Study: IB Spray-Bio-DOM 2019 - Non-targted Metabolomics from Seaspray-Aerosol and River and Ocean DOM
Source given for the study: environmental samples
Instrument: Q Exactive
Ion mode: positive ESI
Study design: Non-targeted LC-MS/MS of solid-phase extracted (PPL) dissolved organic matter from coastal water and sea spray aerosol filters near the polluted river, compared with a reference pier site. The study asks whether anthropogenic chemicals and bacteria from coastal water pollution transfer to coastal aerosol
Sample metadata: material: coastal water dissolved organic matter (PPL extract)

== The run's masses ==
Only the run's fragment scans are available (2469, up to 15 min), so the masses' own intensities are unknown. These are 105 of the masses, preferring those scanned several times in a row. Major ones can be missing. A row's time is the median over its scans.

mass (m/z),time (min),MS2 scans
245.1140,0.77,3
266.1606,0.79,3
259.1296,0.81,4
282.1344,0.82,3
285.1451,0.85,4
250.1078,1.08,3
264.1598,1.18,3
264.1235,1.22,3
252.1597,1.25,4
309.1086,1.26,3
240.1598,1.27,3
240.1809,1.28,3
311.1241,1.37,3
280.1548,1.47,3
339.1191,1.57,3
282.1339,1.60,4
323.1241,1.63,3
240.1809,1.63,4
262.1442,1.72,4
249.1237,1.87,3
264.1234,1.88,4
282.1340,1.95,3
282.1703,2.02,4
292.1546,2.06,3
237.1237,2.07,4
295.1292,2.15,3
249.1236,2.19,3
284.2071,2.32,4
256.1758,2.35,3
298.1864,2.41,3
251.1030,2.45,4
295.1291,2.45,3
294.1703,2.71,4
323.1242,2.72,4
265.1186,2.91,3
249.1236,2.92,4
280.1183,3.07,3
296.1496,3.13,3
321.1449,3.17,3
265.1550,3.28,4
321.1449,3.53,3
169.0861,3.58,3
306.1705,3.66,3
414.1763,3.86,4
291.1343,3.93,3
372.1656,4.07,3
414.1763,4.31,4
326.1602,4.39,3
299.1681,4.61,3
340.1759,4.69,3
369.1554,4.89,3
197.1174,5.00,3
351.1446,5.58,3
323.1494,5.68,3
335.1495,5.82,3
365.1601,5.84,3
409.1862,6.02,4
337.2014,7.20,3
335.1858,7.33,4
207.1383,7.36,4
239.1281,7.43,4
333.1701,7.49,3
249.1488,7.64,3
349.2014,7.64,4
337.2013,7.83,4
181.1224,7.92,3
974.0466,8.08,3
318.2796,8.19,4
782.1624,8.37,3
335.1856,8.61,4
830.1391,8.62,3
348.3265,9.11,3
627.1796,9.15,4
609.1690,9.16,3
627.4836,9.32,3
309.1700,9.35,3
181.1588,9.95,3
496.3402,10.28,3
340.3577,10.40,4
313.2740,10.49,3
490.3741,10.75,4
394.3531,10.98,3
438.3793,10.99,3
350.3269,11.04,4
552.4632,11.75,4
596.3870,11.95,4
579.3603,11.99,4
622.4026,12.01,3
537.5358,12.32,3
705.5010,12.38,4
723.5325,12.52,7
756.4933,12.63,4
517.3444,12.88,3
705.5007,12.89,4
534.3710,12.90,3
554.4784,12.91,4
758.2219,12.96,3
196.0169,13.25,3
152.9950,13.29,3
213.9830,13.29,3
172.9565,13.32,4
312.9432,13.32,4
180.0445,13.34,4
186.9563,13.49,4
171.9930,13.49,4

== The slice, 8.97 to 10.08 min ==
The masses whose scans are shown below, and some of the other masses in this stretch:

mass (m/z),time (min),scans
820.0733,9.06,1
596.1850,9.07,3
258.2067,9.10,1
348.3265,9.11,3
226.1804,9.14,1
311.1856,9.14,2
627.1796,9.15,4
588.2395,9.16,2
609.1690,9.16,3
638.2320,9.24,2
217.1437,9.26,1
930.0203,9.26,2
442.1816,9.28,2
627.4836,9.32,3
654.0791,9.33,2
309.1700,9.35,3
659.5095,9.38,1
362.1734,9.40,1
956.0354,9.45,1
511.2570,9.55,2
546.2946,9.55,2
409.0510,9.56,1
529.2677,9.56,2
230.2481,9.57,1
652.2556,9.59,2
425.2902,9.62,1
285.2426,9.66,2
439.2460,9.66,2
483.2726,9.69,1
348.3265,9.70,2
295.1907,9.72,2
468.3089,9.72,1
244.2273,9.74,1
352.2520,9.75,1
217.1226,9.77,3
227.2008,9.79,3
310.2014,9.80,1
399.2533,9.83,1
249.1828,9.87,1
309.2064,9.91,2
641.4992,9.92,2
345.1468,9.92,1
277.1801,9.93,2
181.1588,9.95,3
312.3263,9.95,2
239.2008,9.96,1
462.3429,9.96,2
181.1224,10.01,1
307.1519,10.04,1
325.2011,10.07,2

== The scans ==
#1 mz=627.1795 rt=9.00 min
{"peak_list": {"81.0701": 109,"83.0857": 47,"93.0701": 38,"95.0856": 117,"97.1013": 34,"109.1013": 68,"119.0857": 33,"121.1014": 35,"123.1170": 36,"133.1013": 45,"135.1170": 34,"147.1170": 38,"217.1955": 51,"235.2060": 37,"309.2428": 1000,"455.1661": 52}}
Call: Small ions: 109.1013 C8H13+, 95.0856 C7H11+, 81.0701 C6H9+. No formula scored well. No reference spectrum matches.

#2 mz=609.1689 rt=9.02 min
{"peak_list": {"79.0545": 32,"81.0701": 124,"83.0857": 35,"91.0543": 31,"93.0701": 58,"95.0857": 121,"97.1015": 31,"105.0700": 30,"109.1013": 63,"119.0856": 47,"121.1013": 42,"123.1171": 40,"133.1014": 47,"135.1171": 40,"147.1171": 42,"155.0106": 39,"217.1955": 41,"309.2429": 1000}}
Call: Small ions: 109.1013 C8H13+, 95.0857 C7H11+, 93.0701 C7H9+, 81.0701 C6H9+. No formula scored well. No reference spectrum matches.

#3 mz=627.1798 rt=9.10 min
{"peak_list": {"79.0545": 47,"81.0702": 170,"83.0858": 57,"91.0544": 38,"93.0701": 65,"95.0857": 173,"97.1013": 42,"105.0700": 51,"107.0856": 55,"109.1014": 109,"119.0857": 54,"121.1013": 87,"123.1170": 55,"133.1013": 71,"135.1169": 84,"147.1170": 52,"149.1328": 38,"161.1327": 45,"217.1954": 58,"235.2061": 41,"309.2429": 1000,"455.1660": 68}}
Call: Small ions: 147.1170 C11H15+, 135.1169 C10H15+, 133.1013 C10H13+, 123.1170 C9H15+, 121.1013 C9H13+, 119.0857 C9H11+, 109.1014 C8H13+, 107.0856 C8H11+, 105.0700 C8H9+, 95.0857 C7H11+, 93.0701 C7H9+, 83.0858 C6H11+, 81.0702 C6H9+. Tentative formulas, best first: C23H36N2O16P+, score 0.10. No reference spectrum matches.

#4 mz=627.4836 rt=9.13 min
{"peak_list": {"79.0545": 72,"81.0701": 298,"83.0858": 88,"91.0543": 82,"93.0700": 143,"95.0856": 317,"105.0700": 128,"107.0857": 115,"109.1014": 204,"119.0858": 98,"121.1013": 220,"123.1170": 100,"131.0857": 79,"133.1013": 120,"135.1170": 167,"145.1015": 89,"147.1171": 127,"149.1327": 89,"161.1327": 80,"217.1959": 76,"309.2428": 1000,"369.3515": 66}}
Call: Likely formula C36H66O8 ([M+H]+, ion C36H67O8+). This scan alone may not settle the call.
Peaks: 79.0545: C6H7+; 81.0701: C6H9+; 83.0858: C6H11+; 91.0543: C7H7+; 93.0700: C7H9+; 95.0856: C7H11+; 105.0700: C8H9+; 107.0857: C8H11+; 109.1014: C8H13+; 119.0858: C9H11+; 121.1013: C9H13+; 123.1170: C9H15+; 131.0857: C10H11+; 133.1013: C10H13+; 135.1170: C10H15+; 145.1015: C11H13+; 147.1171: C11H15+; 149.1327: C11H17+; 161.1327: C12H17+; 217.1959: C16H25+; 309.2428: C19H33O3+

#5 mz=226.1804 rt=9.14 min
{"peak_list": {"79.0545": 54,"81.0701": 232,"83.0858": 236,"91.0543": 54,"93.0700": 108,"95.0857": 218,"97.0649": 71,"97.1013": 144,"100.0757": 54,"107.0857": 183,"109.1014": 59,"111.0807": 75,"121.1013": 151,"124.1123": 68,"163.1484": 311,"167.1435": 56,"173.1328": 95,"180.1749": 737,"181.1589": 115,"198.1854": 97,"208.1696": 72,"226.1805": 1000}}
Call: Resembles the [M+H-H2O]+ spectrum of Brassylic acid (O=C(O)CCCCCCCCCCCC(=O)O, m/z 227.1642); the precursor differs by +HN -O. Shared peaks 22, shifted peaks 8. That gives C13H24NO2+. Most simply O replaced by NH (such as acid to amide), position undetermined. The formula is firmer than the structure.
Peaks: 79.0545: C6H7+; 81.0701: C6H9+; 83.0858: C6H11+; 91.0543: C7H7+; 93.0700: C7H9+; 95.0857: C7H11+; 97.0649: C6H9O+; 97.1013: C7H13+; 100.0757: C5H10NO+; 107.0857: C8H11+; 109.1014: C8H13+; 111.0807: C7H11O+; 121.1013: C9H13+; 124.1123: C8H14N+; 163.1484: C12H19+; 173.1328: C13H17+; 180.1749: C12H22N+; 181.1589: C12H21O+; 208.1696: C13H22NO+; 226.1805: C13H24NO2+ precursor

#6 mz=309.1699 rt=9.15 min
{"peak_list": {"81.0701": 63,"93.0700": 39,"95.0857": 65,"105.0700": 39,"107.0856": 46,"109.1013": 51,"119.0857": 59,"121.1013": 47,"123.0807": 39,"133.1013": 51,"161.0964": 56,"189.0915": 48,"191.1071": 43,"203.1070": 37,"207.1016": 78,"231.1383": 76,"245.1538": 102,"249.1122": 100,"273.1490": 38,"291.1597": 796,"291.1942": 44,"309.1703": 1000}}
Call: Likely formula C17H24O5 ([M+H]+, ion C17H25O5+).
Peaks: 81.0701: C6H9+; 93.0700: C7H9+; 95.0857: C7H11+; 105.0700: C8H9+; 107.0856: C8H11+; 109.1013: C8H13+; 119.0857: C9H11+; 121.1013: C9H13+; 123.0807: C8H11O+; 133.1013: C10H13+; 161.0964: C11H13O+; 189.0915: C12H13O2+; 191.1071: C12H15O2+; 203.1070: C13H15O2+; 207.1016: C12H15O3+; 231.1383: C15H19O2+; 245.1538: C16H21O2+; 249.1122: C14H17O4+; 273.1490: C17H21O3+; 291.1597: C17H23O4+; 309.1703: C17H25O5+ precursor

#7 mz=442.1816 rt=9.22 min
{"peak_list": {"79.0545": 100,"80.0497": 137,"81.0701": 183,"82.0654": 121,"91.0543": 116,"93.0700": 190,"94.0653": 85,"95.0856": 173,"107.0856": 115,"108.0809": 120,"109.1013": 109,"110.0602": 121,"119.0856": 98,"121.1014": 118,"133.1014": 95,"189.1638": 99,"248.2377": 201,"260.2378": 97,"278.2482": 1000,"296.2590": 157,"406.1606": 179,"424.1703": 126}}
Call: Mass differences fit H2O to 424.1703, 2 H2O to 406.1606. Small ions: 133.1014 C10H13+, 121.1014 C9H13+, 119.0856 C9H11+, 110.0602 C6H8NO+, 109.1013 C8H13+, 108.0809 C7H10N+, 107.0856 C8H11+, 95.0856 C7H11+, 94.0653 C6H8N+, 93.0700 C7H9+, 91.0543 C7H7+, 82.0654 C5H8N+, 81.0701 C6H9+, 80.0497 C5H6N+, 79.0545 C6H7+. No formula scored well. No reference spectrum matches.

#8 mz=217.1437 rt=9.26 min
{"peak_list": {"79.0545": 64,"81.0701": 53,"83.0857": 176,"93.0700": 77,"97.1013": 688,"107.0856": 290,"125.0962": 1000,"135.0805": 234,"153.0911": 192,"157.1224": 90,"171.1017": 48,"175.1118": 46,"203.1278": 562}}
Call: Likely formula C11H20O4 ([M+H]+, ion C11H21O4+).
Peaks: 79.0545: C6H7+; 81.0701: C6H9+; 83.0857: C6H11+; 93.0700: C7H9+; 97.1013: C7H13+; 107.0856: C8H11+; 125.0962: C8H13O+; 135.0805: C9H11O+; 153.0911: C9H13O2+; 157.1224: C9H17O2+; 171.1017: C9H15O3+; 203.1278: C10H19O4+
Possible structures for C11H20O4 [M+H]+ (probability): Dimethyl azelate, COC(=O)CCCCCCCC(=O)OC: 0.58; 10-Methoxy-10-oxodecanoic acid, COC(=O)CCCCCCCCC(=O)O: 0.04; something else: 0.38

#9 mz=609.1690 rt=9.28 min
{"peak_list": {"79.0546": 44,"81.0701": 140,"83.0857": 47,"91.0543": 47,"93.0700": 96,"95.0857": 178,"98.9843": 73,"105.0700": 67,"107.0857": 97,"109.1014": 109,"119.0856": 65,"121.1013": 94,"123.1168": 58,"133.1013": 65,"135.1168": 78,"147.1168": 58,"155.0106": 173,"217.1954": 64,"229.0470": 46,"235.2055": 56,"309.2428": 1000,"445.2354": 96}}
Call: Small ions: 147.1168 C11H15+, 135.1168 C10H15+, 133.1013 C10H13+, 123.1168 C9H15+, 121.1013 C9H13+, 119.0856 C9H11+, 109.1014 C8H13+, 107.0857 C8H11+, 105.0700 C8H9+, 95.0857 C7H11+, 93.0700 C7H9+, 81.0701 C6H9+. No formula scored well. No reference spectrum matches.

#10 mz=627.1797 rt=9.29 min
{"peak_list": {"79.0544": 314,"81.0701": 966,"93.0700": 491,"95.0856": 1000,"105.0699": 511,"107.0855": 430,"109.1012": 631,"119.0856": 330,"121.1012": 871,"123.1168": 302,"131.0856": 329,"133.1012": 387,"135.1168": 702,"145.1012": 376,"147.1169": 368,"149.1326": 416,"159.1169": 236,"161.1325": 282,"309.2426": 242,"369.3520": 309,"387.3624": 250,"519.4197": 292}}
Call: Small ions: 161.1325 C12H17+, 159.1169 C12H15+, 149.1326 C11H17+, 147.1169 C11H15+, 145.1012 C11H13+, 135.1168 C10H15+, 133.1012 C10H13+, 131.0856 C10H11+, 123.1168 C9H15+, 121.1012 C9H13+, 119.0856 C9H11+, 109.1012 C8H13+, 107.0855 C8H11+, 105.0699 C8H9+, 95.0856 C7H11+, 93.0700 C7H9+, 81.0701 C6H9+, 79.0544 C6H7+. No formula scored well. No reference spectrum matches.

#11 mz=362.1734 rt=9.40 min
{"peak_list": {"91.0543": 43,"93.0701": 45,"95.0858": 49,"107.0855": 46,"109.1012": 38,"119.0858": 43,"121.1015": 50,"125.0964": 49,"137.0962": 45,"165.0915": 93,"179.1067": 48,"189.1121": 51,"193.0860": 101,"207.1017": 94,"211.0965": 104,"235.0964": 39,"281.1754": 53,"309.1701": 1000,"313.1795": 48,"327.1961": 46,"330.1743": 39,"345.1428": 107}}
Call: Tentative formulas, best first: C16H29NO6P+, score 0.56. Assuming C16H29NO6P+: assigned ions: 207.1017 C12H15O3+, 193.0860 C11H13O3+, 179.1067 C11H15O2+, 165.0915 C10H13O2+, 137.0962 C9H13O+, 125.0964 C8H13O+, 121.1015 C9H13+, 119.0858 C9H11+, 107.0855 C8H11+, 95.0858 C7H11+, 93.0701 C7H9+, 91.0543 C7H7+. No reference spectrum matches.

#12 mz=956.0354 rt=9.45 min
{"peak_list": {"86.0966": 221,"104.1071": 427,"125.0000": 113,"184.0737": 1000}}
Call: Small ions: 104.1071 C5H14NO+, 86.0966 C5H12N+. No formula scored well. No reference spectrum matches.

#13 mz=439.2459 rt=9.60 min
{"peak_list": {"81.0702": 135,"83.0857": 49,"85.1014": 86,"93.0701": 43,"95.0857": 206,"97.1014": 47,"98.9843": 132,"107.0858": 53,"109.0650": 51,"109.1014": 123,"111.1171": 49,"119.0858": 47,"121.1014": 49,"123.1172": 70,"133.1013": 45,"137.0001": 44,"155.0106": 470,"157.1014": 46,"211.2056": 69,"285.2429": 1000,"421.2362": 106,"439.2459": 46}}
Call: Likely the lipid LPG 14:0 (C20H41O9P, [M+H-H2O]+).
Peaks: 81.0702: C6H9+; 83.0857: C6H11+; 85.1014: C6H13+; 93.0701: C7H9+; 95.0857: C7H11+; 97.1014: C7H13+; 98.9843: H4O4P+; 107.0858: C8H11+; 109.0650: C7H9O+; 109.1014: C8H13+; 111.1171: C8H15+; 119.0858: C9H11+; 121.1014: C9H13+; 123.1172: C9H15+; 133.1013: C10H13+; 137.0001: C3H6O4P+; 155.0106: C3H8O5P+; 157.1014: C12H13+; 211.2056: C14H27O+; 285.2429: C17H33O3+; 421.2362: C20H38O7P+; 439.2459: C20H40O8P+ precursor

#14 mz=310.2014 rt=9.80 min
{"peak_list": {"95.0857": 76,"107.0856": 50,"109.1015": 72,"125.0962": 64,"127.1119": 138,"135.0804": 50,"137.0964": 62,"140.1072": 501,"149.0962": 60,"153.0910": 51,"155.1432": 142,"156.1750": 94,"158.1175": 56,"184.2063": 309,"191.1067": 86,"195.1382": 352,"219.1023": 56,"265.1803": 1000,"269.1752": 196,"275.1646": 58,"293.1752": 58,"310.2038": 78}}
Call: Composition C17H28NO4+; not identified further.
Peaks: 95.0857: C7H11+; 107.0856: C8H11+; 109.1015: C8H13+; 125.0962: C8H13O+; 127.1119: C8H15O+; 135.0804: C9H11O+; 137.0964: C9H13O+; 149.0962: C10H13O+; 153.0910: C9H13O2+; 155.1432: C10H19O+; 156.1750: C10H22N+; 158.1175: C8H16NO2+; 191.1067: C12H15O2+; 195.1382: C12H19O2+; 265.1803: C16H25O3+; 269.1752: C15H25O4+; 275.1646: C17H23O3+; 293.1752: C17H25O4+; 310.2038: C17H28NO4+ precursor

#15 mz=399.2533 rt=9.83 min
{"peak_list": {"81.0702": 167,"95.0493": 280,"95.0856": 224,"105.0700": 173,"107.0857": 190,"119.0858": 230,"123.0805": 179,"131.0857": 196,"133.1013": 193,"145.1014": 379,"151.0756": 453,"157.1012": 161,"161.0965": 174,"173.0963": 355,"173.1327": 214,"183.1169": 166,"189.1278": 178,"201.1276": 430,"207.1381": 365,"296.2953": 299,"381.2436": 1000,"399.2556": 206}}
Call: Likely formula C25H34O4 ([M+H]+, ion C25H35O4+).
Peaks: 81.0702: C6H9+; 95.0493: C6H7O+; 95.0856: C7H11+; 105.0700: C8H9+; 107.0857: C8H11+; 119.0858: C9H11+; 123.0805: C8H11O+; 131.0857: C10H11+; 133.1013: C10H13+; 145.1014: C11H13+; 151.0756: C9H11O2+; 157.1012: C12H13+; 161.0965: C11H13O+; 173.0963: C12H13O+; 173.1327: C13H17+; 183.1169: C14H15+; 189.1278: C13H17O+; 201.1276: C14H17O+; 207.1381: C13H19O2+; 381.2436: C25H33O3+; 399.2556: C25H35O4+ precursor

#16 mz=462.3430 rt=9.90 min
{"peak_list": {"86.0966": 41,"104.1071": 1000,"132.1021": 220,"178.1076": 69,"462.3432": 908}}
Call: Composition C24H48NO7+; not identified further.
Peaks: 86.0966: C5H12N+; 104.1071: C5H14NO+; 132.1021: C6H14NO2+; 178.1076: C7H16NO4+; 462.3432: C24H48NO7+ precursor

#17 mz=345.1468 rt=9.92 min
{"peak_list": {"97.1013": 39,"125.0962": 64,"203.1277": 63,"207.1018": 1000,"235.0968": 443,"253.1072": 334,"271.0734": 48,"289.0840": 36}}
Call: Tentative formulas, best first: C16H26O6P+, score 0.73. The first would be C16H25O6P as [M+H]+. Assuming C16H26O6P+: peaks explained: 271.0734 C12H16O5P+, 207.1018 C12H15O3+, 125.0962 C8H13O+. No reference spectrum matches.

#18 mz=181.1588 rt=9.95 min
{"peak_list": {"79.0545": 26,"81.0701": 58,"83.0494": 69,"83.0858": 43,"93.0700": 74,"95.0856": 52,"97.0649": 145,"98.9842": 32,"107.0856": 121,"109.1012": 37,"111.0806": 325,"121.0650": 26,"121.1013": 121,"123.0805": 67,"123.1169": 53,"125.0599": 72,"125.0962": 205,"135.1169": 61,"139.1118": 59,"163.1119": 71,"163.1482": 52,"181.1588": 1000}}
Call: Composition C12H21O+; not identified further.
Peaks: 79.0545: C6H7+; 81.0701: C6H9+; 83.0494: C5H7O+; 83.0858: C6H11+; 93.0700: C7H9+; 95.0856: C7H11+; 97.0649: C6H9O+; 107.0856: C8H11+; 109.1012: C8H13+; 111.0806: C7H11O+; 121.1013: C9H13+; 123.0805: C8H11O+; 123.1169: C9H15+; 125.0962: C8H13O+; 135.1169: C10H15+; 139.1118: C9H15O+; 163.1482: C12H19+; 181.1588: C12H21O+ precursor

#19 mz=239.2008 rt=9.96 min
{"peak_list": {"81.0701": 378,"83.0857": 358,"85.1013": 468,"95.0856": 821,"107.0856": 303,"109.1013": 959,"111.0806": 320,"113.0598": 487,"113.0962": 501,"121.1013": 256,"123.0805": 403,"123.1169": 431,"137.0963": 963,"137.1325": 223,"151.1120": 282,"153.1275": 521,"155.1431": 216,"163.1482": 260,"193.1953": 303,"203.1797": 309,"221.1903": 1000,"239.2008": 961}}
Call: Likely formula C15H26O2 ([M+H]+, ion C15H27O2+).
Peaks: 81.0701: C6H9+; 83.0857: C6H11+; 85.1013: C6H13+; 95.0856: C7H11+; 107.0856: C8H11+; 109.1013: C8H13+; 111.0806: C7H11O+; 113.0598: C6H9O2+; 113.0962: C7H13O+; 121.1013: C9H13+; 123.0805: C8H11O+; 123.1169: C9H15+; 137.0963: C9H13O+; 137.1325: C10H17+; 151.1120: C10H15O+; 153.1275: C10H17O+; 155.1431: C10H19O+; 163.1482: C12H19+; 193.1953: C14H25+; 203.1797: C15H23+; 221.1903: C15H25O+; 239.2008: C15H27O2+ precursor

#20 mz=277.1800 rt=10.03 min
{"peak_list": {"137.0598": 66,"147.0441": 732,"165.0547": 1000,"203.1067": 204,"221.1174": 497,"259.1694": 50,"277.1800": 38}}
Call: Composition C17H25O3+; not identified further.
Peaks: 137.0598: C8H9O2+; 147.0441: C9H7O2+; 165.0547: C9H9O3+; 203.1067: C13H15O2+; 221.1174: C13H17O3+; 259.1694: C17H23O2+; 277.1800: C17H25O3+ precursor

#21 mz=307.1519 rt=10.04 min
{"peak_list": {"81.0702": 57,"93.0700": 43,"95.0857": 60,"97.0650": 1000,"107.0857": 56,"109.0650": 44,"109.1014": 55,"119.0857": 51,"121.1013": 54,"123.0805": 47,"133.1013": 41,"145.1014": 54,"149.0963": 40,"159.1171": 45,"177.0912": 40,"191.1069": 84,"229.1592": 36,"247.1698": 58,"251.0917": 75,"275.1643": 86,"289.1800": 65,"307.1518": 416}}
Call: Likely formula C15H24O5 ([M+Na]+, ion C15H24NaO5+).
Peaks: 81.0702: C6H9+; 93.0700: C7H9+; 95.0857: C7H11+; 97.0650: C6H9O+; 107.0857: C8H11+; 109.0650: C7H9O+; 109.1014: C8H13+; 119.0857: C9H11+; 121.1013: C9H13+; 123.0805: C8H11O+; 133.1013: C10H13+; 145.1014: C11H13+; 149.0963: C10H13O+; 159.1171: C12H15+; 177.0912: C11H13O2+; 191.1069: C12H15O2+; 307.1518: C15H24NaO5+ precursor

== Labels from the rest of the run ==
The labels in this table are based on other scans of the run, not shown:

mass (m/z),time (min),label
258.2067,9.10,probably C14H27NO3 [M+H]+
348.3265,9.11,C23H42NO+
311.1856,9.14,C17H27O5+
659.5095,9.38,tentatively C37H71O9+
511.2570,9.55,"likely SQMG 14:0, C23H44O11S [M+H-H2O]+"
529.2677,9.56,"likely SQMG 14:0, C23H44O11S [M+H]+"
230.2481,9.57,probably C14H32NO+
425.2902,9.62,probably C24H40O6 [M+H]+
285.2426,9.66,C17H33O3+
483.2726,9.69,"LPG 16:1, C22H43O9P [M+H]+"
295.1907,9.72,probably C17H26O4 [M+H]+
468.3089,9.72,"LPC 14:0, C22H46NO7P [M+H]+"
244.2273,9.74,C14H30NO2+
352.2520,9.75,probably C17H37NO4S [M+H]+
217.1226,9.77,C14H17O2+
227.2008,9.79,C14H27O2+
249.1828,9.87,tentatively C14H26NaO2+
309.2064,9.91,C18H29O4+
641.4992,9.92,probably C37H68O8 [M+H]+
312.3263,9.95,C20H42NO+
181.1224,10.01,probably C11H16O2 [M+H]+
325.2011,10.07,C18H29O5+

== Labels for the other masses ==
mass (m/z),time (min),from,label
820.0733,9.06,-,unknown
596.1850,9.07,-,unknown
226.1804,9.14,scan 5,C13H24NO2+
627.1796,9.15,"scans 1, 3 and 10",unknown
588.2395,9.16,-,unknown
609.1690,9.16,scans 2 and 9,unknown
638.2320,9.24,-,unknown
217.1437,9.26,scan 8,probably C11H20O4 [M+H]+
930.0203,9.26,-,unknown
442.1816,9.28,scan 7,unknown
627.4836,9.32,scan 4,probably C36H66O8 [M+H]+
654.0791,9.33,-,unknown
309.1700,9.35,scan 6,probably C17H24O5 [M+H]+
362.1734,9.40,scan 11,unknown
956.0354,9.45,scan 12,unknown
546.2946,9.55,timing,probably [M+NH4]+ of the molecule that gives 529.2677 (likely SQMG 14:0)
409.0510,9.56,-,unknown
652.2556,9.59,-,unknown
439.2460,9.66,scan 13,"likely LPG 14:0, C20H41O9P [M+H-H2O]+"
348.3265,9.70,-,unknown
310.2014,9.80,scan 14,C17H28NO4+
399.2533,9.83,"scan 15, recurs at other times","probably C25H34O4 [M+H]+ (perhaps background, or a peak's tail)"
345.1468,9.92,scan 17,unknown
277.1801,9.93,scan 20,C17H25O3+
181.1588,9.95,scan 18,C12H21O+
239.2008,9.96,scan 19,probably C15H26O2 [M+H]+
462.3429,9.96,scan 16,C24H48NO7+
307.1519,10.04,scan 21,probably C15H24O5 [M+Na]+

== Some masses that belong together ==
- At 9.56 min, 2 masses probably come from one molecule, likely SQMG 14:0 (C23H44O11S): 529.2677 [M+H]+ and 546.2946 [M+NH4]+.